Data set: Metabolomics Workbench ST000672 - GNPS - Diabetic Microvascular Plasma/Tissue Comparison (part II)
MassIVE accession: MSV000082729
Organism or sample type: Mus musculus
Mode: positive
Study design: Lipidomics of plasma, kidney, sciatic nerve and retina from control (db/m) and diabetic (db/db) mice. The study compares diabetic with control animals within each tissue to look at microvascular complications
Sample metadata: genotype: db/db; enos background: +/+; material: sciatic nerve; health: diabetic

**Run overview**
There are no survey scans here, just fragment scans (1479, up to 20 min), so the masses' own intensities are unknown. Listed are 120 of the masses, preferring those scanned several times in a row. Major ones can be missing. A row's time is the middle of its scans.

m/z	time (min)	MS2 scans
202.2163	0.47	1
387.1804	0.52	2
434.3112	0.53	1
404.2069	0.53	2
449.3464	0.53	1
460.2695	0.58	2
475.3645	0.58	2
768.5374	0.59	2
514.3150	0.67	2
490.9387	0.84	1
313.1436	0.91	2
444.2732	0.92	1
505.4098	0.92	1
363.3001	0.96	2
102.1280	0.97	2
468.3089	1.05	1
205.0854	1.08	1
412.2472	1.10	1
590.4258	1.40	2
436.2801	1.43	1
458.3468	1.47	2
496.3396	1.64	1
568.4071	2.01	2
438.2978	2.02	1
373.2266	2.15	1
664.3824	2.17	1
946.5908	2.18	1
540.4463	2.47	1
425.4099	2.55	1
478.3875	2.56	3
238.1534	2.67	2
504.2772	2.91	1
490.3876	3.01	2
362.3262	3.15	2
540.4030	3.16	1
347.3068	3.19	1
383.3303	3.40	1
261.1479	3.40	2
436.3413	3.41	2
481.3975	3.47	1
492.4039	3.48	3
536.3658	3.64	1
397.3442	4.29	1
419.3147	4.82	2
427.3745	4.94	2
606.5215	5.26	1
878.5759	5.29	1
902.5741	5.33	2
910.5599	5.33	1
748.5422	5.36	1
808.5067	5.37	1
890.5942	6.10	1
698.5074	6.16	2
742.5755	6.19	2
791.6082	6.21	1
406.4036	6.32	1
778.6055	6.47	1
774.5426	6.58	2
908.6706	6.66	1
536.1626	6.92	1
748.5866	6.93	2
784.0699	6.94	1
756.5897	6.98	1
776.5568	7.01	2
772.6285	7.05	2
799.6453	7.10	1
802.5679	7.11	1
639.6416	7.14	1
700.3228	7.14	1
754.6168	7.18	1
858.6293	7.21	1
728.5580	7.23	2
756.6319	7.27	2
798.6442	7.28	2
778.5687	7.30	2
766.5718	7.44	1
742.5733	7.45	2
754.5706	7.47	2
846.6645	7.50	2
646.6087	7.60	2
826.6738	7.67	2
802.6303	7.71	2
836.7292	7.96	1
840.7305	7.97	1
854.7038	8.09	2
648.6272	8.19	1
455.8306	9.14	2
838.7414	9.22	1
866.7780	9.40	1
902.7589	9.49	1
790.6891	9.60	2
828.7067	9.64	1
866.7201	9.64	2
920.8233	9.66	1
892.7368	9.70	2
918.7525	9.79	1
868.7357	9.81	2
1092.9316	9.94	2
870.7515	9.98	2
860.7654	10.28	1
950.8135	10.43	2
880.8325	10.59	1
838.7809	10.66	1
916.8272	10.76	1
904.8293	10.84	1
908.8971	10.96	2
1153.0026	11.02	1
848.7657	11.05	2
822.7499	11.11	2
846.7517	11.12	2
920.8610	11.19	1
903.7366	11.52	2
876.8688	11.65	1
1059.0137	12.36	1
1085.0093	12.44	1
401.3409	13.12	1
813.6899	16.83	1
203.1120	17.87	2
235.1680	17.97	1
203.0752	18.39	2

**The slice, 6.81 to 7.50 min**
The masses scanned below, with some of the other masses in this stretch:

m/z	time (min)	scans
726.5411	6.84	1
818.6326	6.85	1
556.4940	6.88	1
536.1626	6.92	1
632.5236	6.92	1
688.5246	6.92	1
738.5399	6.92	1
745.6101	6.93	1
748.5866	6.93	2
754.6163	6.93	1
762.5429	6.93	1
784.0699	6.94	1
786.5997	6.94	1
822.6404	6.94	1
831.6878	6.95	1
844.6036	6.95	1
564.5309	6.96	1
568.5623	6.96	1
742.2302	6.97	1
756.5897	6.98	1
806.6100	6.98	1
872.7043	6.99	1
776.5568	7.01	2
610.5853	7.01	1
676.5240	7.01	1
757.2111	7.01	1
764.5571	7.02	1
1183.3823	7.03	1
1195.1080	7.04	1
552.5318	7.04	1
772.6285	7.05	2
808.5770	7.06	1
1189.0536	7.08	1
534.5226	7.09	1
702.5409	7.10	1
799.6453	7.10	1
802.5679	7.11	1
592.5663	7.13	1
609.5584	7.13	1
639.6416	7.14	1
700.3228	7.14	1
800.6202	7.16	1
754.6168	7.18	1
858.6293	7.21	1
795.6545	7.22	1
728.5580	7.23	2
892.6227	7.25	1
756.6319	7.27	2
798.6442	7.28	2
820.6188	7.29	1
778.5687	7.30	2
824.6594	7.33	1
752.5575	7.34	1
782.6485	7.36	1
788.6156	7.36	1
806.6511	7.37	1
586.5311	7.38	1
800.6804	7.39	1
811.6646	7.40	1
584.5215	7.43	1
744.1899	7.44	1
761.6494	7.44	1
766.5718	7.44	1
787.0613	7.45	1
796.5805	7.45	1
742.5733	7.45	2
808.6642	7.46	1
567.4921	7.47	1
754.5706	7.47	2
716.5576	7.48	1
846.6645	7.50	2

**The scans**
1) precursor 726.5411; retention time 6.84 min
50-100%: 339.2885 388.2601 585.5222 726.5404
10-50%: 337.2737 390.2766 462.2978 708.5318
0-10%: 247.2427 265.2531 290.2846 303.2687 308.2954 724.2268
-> Likely formula C41H76NO7P ([M+H]+, ion C41H77NO7P+). Class: Glycerophospholipids.
Fragment ions:
- m/z 265.2531 C18H33O+
- m/z 290.2846 C20H36N+
- m/z 303.2687 C21H35O+
- m/z 308.2954 C20H38NO+
- m/z 337.2737 C21H37O3+
- m/z 339.2885 C21H39O3+
- m/z 388.2601 C20H39NO4P+
- m/z 390.2766 C20H41NO4P+
- m/z 462.2978 C23H45NO6P+
- m/z 585.5222 C39H69O3+
- m/z 708.5318 C41H75NO6P+ (H2O lost)
- m/z 726.5404 precursor

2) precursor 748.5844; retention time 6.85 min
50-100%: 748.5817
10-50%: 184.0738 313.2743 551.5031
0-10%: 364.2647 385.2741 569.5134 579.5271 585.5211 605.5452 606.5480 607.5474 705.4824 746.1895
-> Fragments are those of a phosphatidylcholine. Mass fits PC 33:0, C41H82NO8P, as [M+H]+.
Fragment ions:
- m/z 184.0738 C5H15NO4P+
- m/z 313.2743 C19H37O3+
- m/z 551.5031 C35H67O4+
- m/z 569.5134 C35H69O5+
- m/z 748.5817 precursor

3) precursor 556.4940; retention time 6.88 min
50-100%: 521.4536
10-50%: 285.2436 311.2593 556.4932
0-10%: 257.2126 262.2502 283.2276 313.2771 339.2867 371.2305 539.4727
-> Likely formula C33H62O5 ([M+NH4]+, ion C33H66NO5+). Class: Glycerolipids.
Fragment ions:
- m/z 285.2436 C17H33O3+
- m/z 311.2593 C19H35O3+
- m/z 521.4536 C33H61O4+ (H2O + NH3 lost)
- m/z 556.4932 precursor

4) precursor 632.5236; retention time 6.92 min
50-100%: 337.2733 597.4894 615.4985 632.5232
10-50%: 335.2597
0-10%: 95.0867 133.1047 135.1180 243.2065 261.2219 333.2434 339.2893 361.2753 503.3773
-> diacylglycerol; DG 18:2_18:3; C39H66O5; [M+NH4]+.
Fragment ions:
- m/z 135.1180 C10H15+
- m/z 261.2219 C18H29O+
- m/z 333.2434 C21H33O3+
- m/z 335.2597 C21H35O3+
- m/z 337.2733 C21H37O3+
- m/z 339.2893 C21H39O3+
- m/z 503.3773 C31H51O5+
- m/z 597.4894 C39H65O4+ (H2O + NH3 lost)
- m/z 615.4985 C39H67O5+ (NH3 lost)
- m/z 632.5232 precursor

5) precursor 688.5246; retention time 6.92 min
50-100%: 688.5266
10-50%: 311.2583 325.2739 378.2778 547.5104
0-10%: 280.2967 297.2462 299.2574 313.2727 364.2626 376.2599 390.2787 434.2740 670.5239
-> Likely formula C38H74NO7P ([M+H]+, ion C38H75NO7P+). Class: Glycerophospholipids.
Fragment ions:
- m/z 299.2574 C18H35O3+
- m/z 311.2583 C19H35O3+
- m/z 313.2727 C19H37O3+
- m/z 325.2739 C20H37O3+
- m/z 376.2599 C19H39NO4P+
- m/z 390.2787 C20H41NO4P+
- m/z 547.5104 C36H67O3+
- m/z 688.5266 precursor

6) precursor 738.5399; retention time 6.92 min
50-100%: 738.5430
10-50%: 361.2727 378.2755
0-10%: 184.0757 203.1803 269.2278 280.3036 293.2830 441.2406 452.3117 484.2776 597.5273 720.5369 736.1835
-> Likely formula C42H76NO7P ([M+H]+, ion C42H77NO7P+). Class: Glycerophospholipids.
Fragment ions:
- m/z 269.2278 C20H29+
- m/z 293.2830 C20H37O+
- m/z 361.2727 C23H37O3+
- m/z 378.2755 C19H41NO4P+
- m/z 597.5273 C40H69O3+
- m/z 720.5369 C42H75NO6P+ (H2O lost)
- m/z 738.5430 precursor

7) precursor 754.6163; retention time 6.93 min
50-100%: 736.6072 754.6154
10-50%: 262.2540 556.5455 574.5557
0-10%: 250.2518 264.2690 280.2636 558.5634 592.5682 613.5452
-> Composition C44H84NO8+; not identified further. Class: Sphingolipids.
Fragment ions:
- m/z 262.2540 C18H32N+
- m/z 556.5455 C38H70NO+
- m/z 574.5557 C38H72NO2+
- m/z 592.5682 C38H74NO3+
- m/z 736.6072 C44H82NO7+ (H2O lost)
- m/z 754.6154 precursor

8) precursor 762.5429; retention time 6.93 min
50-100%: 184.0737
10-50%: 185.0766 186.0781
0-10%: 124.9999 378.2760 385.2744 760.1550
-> ether phosphatidylcholine; PC O-36:7; C44H76NO7P; [M+H]+. Only the total of carbons and double bonds is known.
Fragment ions:
- m/z 124.9999 C2H6O4P+
- m/z 184.0737 C5H15NO4P+

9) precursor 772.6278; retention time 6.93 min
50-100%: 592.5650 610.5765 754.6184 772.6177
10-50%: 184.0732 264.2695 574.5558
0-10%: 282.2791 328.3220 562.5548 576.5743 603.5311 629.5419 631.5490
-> Likely formula C44H85NO9 ([M+H]+, ion C44H86NO9+). Class: Sphingolipids.
Fragment ions:
- m/z 264.2695 C18H34N+
- m/z 562.5548 C37H72NO2+
- m/z 574.5558 C38H72NO2+
- m/z 592.5650 C38H74NO3+
- m/z 610.5765 C38H76NO4+
- m/z 631.5490 C37H75O7+
- m/z 754.6184 C44H84NO8+ (H2O lost)

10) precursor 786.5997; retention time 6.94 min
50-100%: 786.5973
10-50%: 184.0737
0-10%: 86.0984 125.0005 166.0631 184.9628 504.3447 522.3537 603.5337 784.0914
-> Level 3: PC 36:2 | C44H84NO8P | [M+H]+.
Fragment ions:
- m/z 125.0005 C2H6O4P+
- m/z 184.0737 C5H15NO4P+
- m/z 522.3537 C26H53NO7P+
- m/z 786.5973 precursor

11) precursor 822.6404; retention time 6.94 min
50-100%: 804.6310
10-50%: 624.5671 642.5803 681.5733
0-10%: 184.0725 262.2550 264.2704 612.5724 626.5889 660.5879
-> [M+H]+ of HexCer 42:4;O3, C48H87NO9.
Fragment ions:
- m/z 264.2704 C18H34N+
- m/z 804.6310 C48H86NO8+ (H2O lost)

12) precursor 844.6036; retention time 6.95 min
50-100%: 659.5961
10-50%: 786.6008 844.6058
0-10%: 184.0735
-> Level 3: PS 40:2 | C46H86NO10P | [M+H]+.
Fragment ions:
- m/z 659.5961 C43H79O4+
- m/z 786.6008 C44H85NO8P+ (C2H2O2 lost)
- m/z 844.6058 precursor

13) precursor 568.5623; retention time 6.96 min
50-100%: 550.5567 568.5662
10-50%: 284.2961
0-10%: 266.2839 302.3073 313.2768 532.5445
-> [M+H]+ of Cer 36:0;O2, C36H73NO3; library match, given at the level the spectrum supports. (ceramide).
Fragment ions:
- m/z 266.2839 C18H36N+
- m/z 284.2961 C18H38NO+
- m/z 302.3073 C18H40NO2+
- m/z 532.5445 C36H70NO+ (2 H2O lost)
- m/z 550.5567 C36H72NO2+ (H2O lost)
- m/z 568.5662 precursor

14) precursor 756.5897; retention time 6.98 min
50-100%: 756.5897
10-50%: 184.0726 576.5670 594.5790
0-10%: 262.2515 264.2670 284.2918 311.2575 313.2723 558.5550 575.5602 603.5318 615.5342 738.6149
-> Level 4: C43H83NO7P+.
Fragment ions:
- m/z 184.0726 C5H15NO4P+
- m/z 311.2575 C19H35O3+
- m/z 313.2723 C19H37O3+
- m/z 594.5790 C38H76NO3+
- m/z 603.5318 C39H71O4+
- m/z 615.5342 C40H71O4+
- m/z 756.5897 precursor

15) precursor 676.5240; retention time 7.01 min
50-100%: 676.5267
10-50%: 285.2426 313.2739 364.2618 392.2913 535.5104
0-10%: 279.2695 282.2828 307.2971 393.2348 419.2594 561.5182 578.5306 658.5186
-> Likely formula C37H74NO7P ([M+H]+, ion C37H75NO7P+). Class: Glycerophospholipids.
Fragment ions:
- m/z 279.2695 C19H35O+
- m/z 285.2426 C17H33O3+
- m/z 313.2739 C19H37O3+
- m/z 392.2913 C20H43NO4P+
- m/z 535.5104 C35H67O3+
- m/z 578.5306 C33H73NO4P+ (C4H2O3 lost)
- m/z 658.5186 C37H73NO6P+ (H2O lost)
- m/z 676.5267 precursor

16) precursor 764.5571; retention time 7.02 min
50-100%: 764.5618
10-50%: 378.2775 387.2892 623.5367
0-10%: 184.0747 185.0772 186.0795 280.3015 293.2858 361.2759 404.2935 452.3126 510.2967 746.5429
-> Composition C44H79NO7P+; not identified further. Class: Glycerophospholipids.
Fragment ions:
- m/z 361.2759 C23H37O3+
- m/z 387.2892 C25H39O3+
- m/z 510.2967 C27H45NO6P+
- m/z 764.5618 precursor

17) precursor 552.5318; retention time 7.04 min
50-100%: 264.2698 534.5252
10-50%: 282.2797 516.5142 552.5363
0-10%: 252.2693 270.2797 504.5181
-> The fragments point to ceramide: Cer 18:1;O2/17:0, C35H69NO3, [M+H]+.
Fragment ions:
- m/z 252.2693 C17H34N+
- m/z 264.2698 C18H34N+
- m/z 282.2797 C18H36NO+
- m/z 516.5142 C35H66NO+ (2 H2O lost)
- m/z 534.5252 C35H68NO2+ (H2O lost)
- m/z 552.5363 precursor

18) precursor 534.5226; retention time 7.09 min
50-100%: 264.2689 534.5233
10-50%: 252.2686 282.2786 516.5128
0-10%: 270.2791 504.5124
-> Comes out with scan 17, and the two masses fit one molecule, C35H69NO3, as [M+H]+ there and [M+H-H2O]+ here. So this ion is probably C35H68NO2+.
Fragment ions:
- m/z 252.2686 C17H34N+
- m/z 264.2689 C18H34N+
- m/z 282.2786 C18H36NO+
- m/z 504.5124 C34H66NO+ (CH2O lost)
- m/z 516.5128 C35H66NO+ (H2O lost)
- m/z 534.5233 precursor

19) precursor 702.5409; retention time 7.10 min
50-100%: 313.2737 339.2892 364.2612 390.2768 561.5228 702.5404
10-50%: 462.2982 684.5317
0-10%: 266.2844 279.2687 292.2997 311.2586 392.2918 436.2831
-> Likely formula C39H76NO7P ([M+H]+, ion C39H77NO7P+). Class: Glycerophospholipids.
Fragment ions:
- m/z 266.2844 C18H36N+
- m/z 279.2687 C19H35O+
- m/z 292.2997 C20H38N+
- m/z 311.2586 C19H35O3+
- m/z 313.2737 C19H37O3+
- m/z 339.2892 C21H39O3+
- m/z 364.2612 C18H39NO4P+
- m/z 390.2768 C20H41NO4P+
- m/z 392.2918 C20H43NO4P+
- m/z 436.2831 C21H43NO6P+
- m/z 462.2982 C23H45NO6P+
- m/z 561.5228 C37H69O3+
- m/z 684.5317 C39H75NO6P+ (H2O lost)
- m/z 702.5404 precursor

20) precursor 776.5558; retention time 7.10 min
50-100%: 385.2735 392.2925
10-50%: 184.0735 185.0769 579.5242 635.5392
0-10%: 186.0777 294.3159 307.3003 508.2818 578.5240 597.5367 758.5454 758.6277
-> Composition C45H79NO7P+; not identified further. Class: Glycerophospholipids.
Fragment ions:
- m/z 184.0735 C5H15NO4P+
- m/z 294.3159 C20H40N+
- m/z 307.3003 C21H39O+
- m/z 508.2818 C27H43NO6P+
- m/z 578.5240 C33H73NO4P+
- m/z 758.5454 C45H77NO6P+ (H2O lost)

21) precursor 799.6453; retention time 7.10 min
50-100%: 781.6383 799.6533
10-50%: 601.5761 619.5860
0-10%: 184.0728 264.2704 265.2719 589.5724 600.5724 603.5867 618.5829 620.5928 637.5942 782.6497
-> Losses from the precursor: H2O to 781.6383, C6H12O6 to 619.5860. No formula scored well. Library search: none.

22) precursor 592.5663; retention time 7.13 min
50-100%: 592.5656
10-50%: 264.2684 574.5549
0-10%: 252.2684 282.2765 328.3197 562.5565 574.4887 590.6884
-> Composition C38H74NO3+; not identified further. Class: Sphingolipids.
Fragment ions:
- m/z 252.2684 C17H34N+
- m/z 264.2684 C18H34N+
- m/z 562.5565 C37H72NO2+ (CH2O lost)
- m/z 574.5549 C38H72NO2+ (H2O lost)
- m/z 592.5656 precursor

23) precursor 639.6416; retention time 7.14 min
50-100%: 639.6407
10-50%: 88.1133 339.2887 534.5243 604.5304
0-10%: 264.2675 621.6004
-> Fragments with one fitting formula: 88.1133 C5H14N+. Formula candidates: C40H83N2O3+, score 0.10. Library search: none.

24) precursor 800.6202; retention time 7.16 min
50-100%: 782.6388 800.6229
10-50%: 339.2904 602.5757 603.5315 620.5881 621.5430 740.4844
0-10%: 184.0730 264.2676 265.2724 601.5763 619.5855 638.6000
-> The ion is best explained as C45H86NO10+.
Fragment ions:
- m/z 264.2676 C18H34N+
- m/z 339.2904 C21H39O3+
- m/z 601.5763 C37H77O5+
- m/z 602.5757 C36H76NO5+
- m/z 603.5315 C39H71O4+
- m/z 619.5855 C44H75O+
- m/z 620.5881 C44H76O+•
- m/z 621.5430 C39H73O5+
- m/z 800.6229 precursor

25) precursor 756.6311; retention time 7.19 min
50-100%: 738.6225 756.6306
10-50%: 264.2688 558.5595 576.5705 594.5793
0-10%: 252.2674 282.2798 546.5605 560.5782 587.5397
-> hexosylceramide; HexCer 18:1;O2/20:0; C44H85NO8; [M+H]+.
Fragment ions:
- m/z 264.2688 C18H34N+
- m/z 558.5595 C38H72NO+
- m/z 576.5705 C38H74NO2+
- m/z 594.5793 C38H76NO3+
- m/z 738.6225 C44H84NO7+ (H2O lost)
- m/z 756.6306 precursor

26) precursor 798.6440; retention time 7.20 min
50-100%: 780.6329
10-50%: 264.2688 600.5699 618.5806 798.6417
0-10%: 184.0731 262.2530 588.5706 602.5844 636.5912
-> Likely formula C46H87NO9 ([M+H]+, ion C46H88NO9+). Class: Sphingolipids.
Fragment ions:
- m/z 262.2530 C18H32N+
- m/z 264.2688 C18H34N+
- m/z 588.5706 C39H74NO2+
- m/z 600.5699 C40H74NO2+
- m/z 602.5844 C40H76NO2+
- m/z 618.5806 C40H76NO3+
- m/z 636.5912 C40H78NO4+
- m/z 780.6329 C46H86NO8+ (H2O lost)
- m/z 798.6417 precursor

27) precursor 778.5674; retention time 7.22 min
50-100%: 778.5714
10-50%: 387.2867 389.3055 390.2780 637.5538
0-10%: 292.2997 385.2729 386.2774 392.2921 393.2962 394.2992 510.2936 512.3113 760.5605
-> Likely formula C45H80NO7P ([M+H]+, ion C45H81NO7P+).
Fragment ions:
- m/z 389.3055 C25H41O3+
- m/z 392.2921 C20H43NO4P+
- m/z 512.3113 C27H47NO6P+
- m/z 760.5605 C45H79NO6P+ (H2O lost)
- m/z 778.5714 precursor

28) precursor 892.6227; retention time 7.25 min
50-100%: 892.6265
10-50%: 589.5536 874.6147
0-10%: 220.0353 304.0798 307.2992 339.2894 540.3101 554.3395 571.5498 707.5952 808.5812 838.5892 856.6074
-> Losses from the precursor: H2O to 874.6147, 2 H2O to 856.6074. No formula scored well. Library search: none.

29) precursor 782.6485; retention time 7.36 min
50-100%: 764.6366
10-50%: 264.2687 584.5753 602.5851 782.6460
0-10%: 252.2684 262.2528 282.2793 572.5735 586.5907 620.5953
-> Composition C46H88NO8+; not identified further. Class: Sphingolipids.
Fragment ions:
- m/z 264.2687 C18H34N+
- m/z 584.5753 C40H74NO+
- m/z 602.5851 C40H76NO2+
- m/z 620.5953 C40H78NO3+
- m/z 764.6366 C46H86NO7+ (H2O lost)
- m/z 782.6460 precursor

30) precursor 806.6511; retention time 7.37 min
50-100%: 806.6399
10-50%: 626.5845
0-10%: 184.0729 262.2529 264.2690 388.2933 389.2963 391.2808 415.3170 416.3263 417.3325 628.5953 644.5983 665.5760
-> Likely formula C48H89NO9 ([M+H-H2O]+, ion C48H88NO8+).
Fragment ions:
- m/z 262.2529 C18H32N+
- m/z 264.2690 C18H34N+
- m/z 416.3263 C27H44O3+•
- m/z 628.5953 C46H76+•
- m/z 644.5983 C42H78NO3+
- m/z 665.5760 C41H77O6+

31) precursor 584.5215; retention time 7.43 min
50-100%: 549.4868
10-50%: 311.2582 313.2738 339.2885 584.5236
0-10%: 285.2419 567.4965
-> diacylglycerol; DG 16:0_16:1; C35H66O5; [M+NH4]+.
Fragment ions:
- m/z 285.2419 C17H33O3+
- m/z 311.2582 C19H35O3+
- m/z 313.2738 C19H37O3+
- m/z 339.2885 C21H39O3+
- m/z 549.4868 C35H65O4+ (H2O + NH3 lost)
- m/z 567.4965 C35H67O5+ (NH3 lost)
- m/z 584.5236 precursor

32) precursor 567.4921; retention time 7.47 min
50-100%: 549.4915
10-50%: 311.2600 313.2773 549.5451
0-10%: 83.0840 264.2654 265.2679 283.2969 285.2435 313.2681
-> Appears at about the same time as scan 31, and together they fit one molecule, C35H66O5, as [M+NH4]+ there and [M+H]+ here. So this ion is probably C35H67O5+.
Fragment ions:
- m/z 285.2435 C17H33O3+
- m/z 311.2600 C19H35O3+
- m/z 549.4915 C35H65O4+ (H2O lost)

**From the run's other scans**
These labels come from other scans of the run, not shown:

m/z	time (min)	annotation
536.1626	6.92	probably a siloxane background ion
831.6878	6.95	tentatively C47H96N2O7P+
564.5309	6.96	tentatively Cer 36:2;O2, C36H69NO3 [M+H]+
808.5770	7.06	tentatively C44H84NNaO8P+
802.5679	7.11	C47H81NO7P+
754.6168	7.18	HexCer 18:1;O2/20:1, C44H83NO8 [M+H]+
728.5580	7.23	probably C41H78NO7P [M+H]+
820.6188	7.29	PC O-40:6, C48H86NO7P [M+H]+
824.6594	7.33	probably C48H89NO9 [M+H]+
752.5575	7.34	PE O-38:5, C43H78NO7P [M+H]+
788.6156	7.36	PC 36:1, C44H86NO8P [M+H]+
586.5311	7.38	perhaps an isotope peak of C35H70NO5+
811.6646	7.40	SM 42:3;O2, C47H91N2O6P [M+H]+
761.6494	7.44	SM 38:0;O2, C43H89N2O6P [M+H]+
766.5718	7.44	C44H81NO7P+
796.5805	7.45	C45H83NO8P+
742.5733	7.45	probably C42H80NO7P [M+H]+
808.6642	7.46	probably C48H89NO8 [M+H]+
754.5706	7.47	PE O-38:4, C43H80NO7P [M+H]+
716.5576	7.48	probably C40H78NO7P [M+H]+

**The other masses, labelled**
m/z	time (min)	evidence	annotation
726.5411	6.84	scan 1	probably C41H76NO7P [M+H]+
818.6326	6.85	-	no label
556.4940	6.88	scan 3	probably C33H62O5 [M+NH4]+
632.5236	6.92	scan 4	DG 18:2_18:3, C39H66O5 [M+NH4]+
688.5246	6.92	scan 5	probably C38H74NO7P [M+H]+
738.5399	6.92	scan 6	probably C42H76NO7P [M+H]+
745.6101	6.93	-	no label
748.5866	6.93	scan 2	PC 33:0, C41H82NO8P [M+H]+
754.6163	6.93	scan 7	C44H84NO8+
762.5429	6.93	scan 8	PC O-36:7, C44H76NO7P [M+H]+
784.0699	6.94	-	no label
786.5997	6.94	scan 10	PC 36:2, C44H84NO8P [M+H]+
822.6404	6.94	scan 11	HexCer 42:4;O3, C48H87NO9 [M+H]+
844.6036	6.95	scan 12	PS 40:2, C46H86NO10P [M+H]+
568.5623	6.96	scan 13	putatively Cer 36:0;O2, C36H73NO3 [M+H]+
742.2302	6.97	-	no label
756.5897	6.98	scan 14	C43H83NO7P+
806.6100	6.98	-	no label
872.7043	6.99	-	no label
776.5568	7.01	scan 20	C45H79NO7P+
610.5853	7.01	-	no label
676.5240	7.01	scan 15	probably C37H74NO7P [M+H]+
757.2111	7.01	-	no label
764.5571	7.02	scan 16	C44H79NO7P+
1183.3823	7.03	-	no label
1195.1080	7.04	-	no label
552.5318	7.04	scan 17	Cer 18:1;O2/17:0, C35H69NO3 [M+H]+
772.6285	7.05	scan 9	probably C44H85NO9 [M+H]+
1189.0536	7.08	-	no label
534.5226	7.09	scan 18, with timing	probably [M+H-H2O]+ of the molecule that gives 552.5318 (Cer 18:1;O2/17:0)
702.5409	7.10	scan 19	probably C39H76NO7P [M+H]+
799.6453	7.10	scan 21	no label
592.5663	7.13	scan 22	C38H74NO3+
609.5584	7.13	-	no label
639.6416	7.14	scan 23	no label
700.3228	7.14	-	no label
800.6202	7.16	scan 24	C45H86NO10+
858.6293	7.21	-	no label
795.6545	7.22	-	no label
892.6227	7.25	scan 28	no label
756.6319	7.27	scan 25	HexCer 18:1;O2/20:0, C44H85NO8 [M+H]+
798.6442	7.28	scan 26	probably C46H87NO9 [M+H]+
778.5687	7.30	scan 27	probably C45H80NO7P [M+H]+
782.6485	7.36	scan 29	C46H88NO8+
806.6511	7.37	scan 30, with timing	probably [M+H-H2O]+ of the molecule that gives 824.6594 (C48H89NO9)
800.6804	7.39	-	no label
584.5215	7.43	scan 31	DG 16:0_16:1, C35H66O5 [M+NH4]+
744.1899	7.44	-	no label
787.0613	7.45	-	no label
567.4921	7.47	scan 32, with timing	probably [M+H]+ of the molecule that gives 584.5215 (DG 16:0_16:1)
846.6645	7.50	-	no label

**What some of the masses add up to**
- At 7.04 min, 2 masses probably come from one molecule, Cer 18:1;O2/17:0 (C35H69NO3): 552.5318 [M+H]+ and 534.5226 [M+H-H2O]+.
- At 7.33 min, 2 masses probably come from one molecule, C48H89NO9: 824.6594 [M+H]+ and 806.6511 [M+H-H2O]+.
- At 7.43 min, 2 masses probably come from one molecule, DG 16:0_16:1 (C35H66O5): 584.5215 [M+NH4]+ and 567.4921 [M+H]+.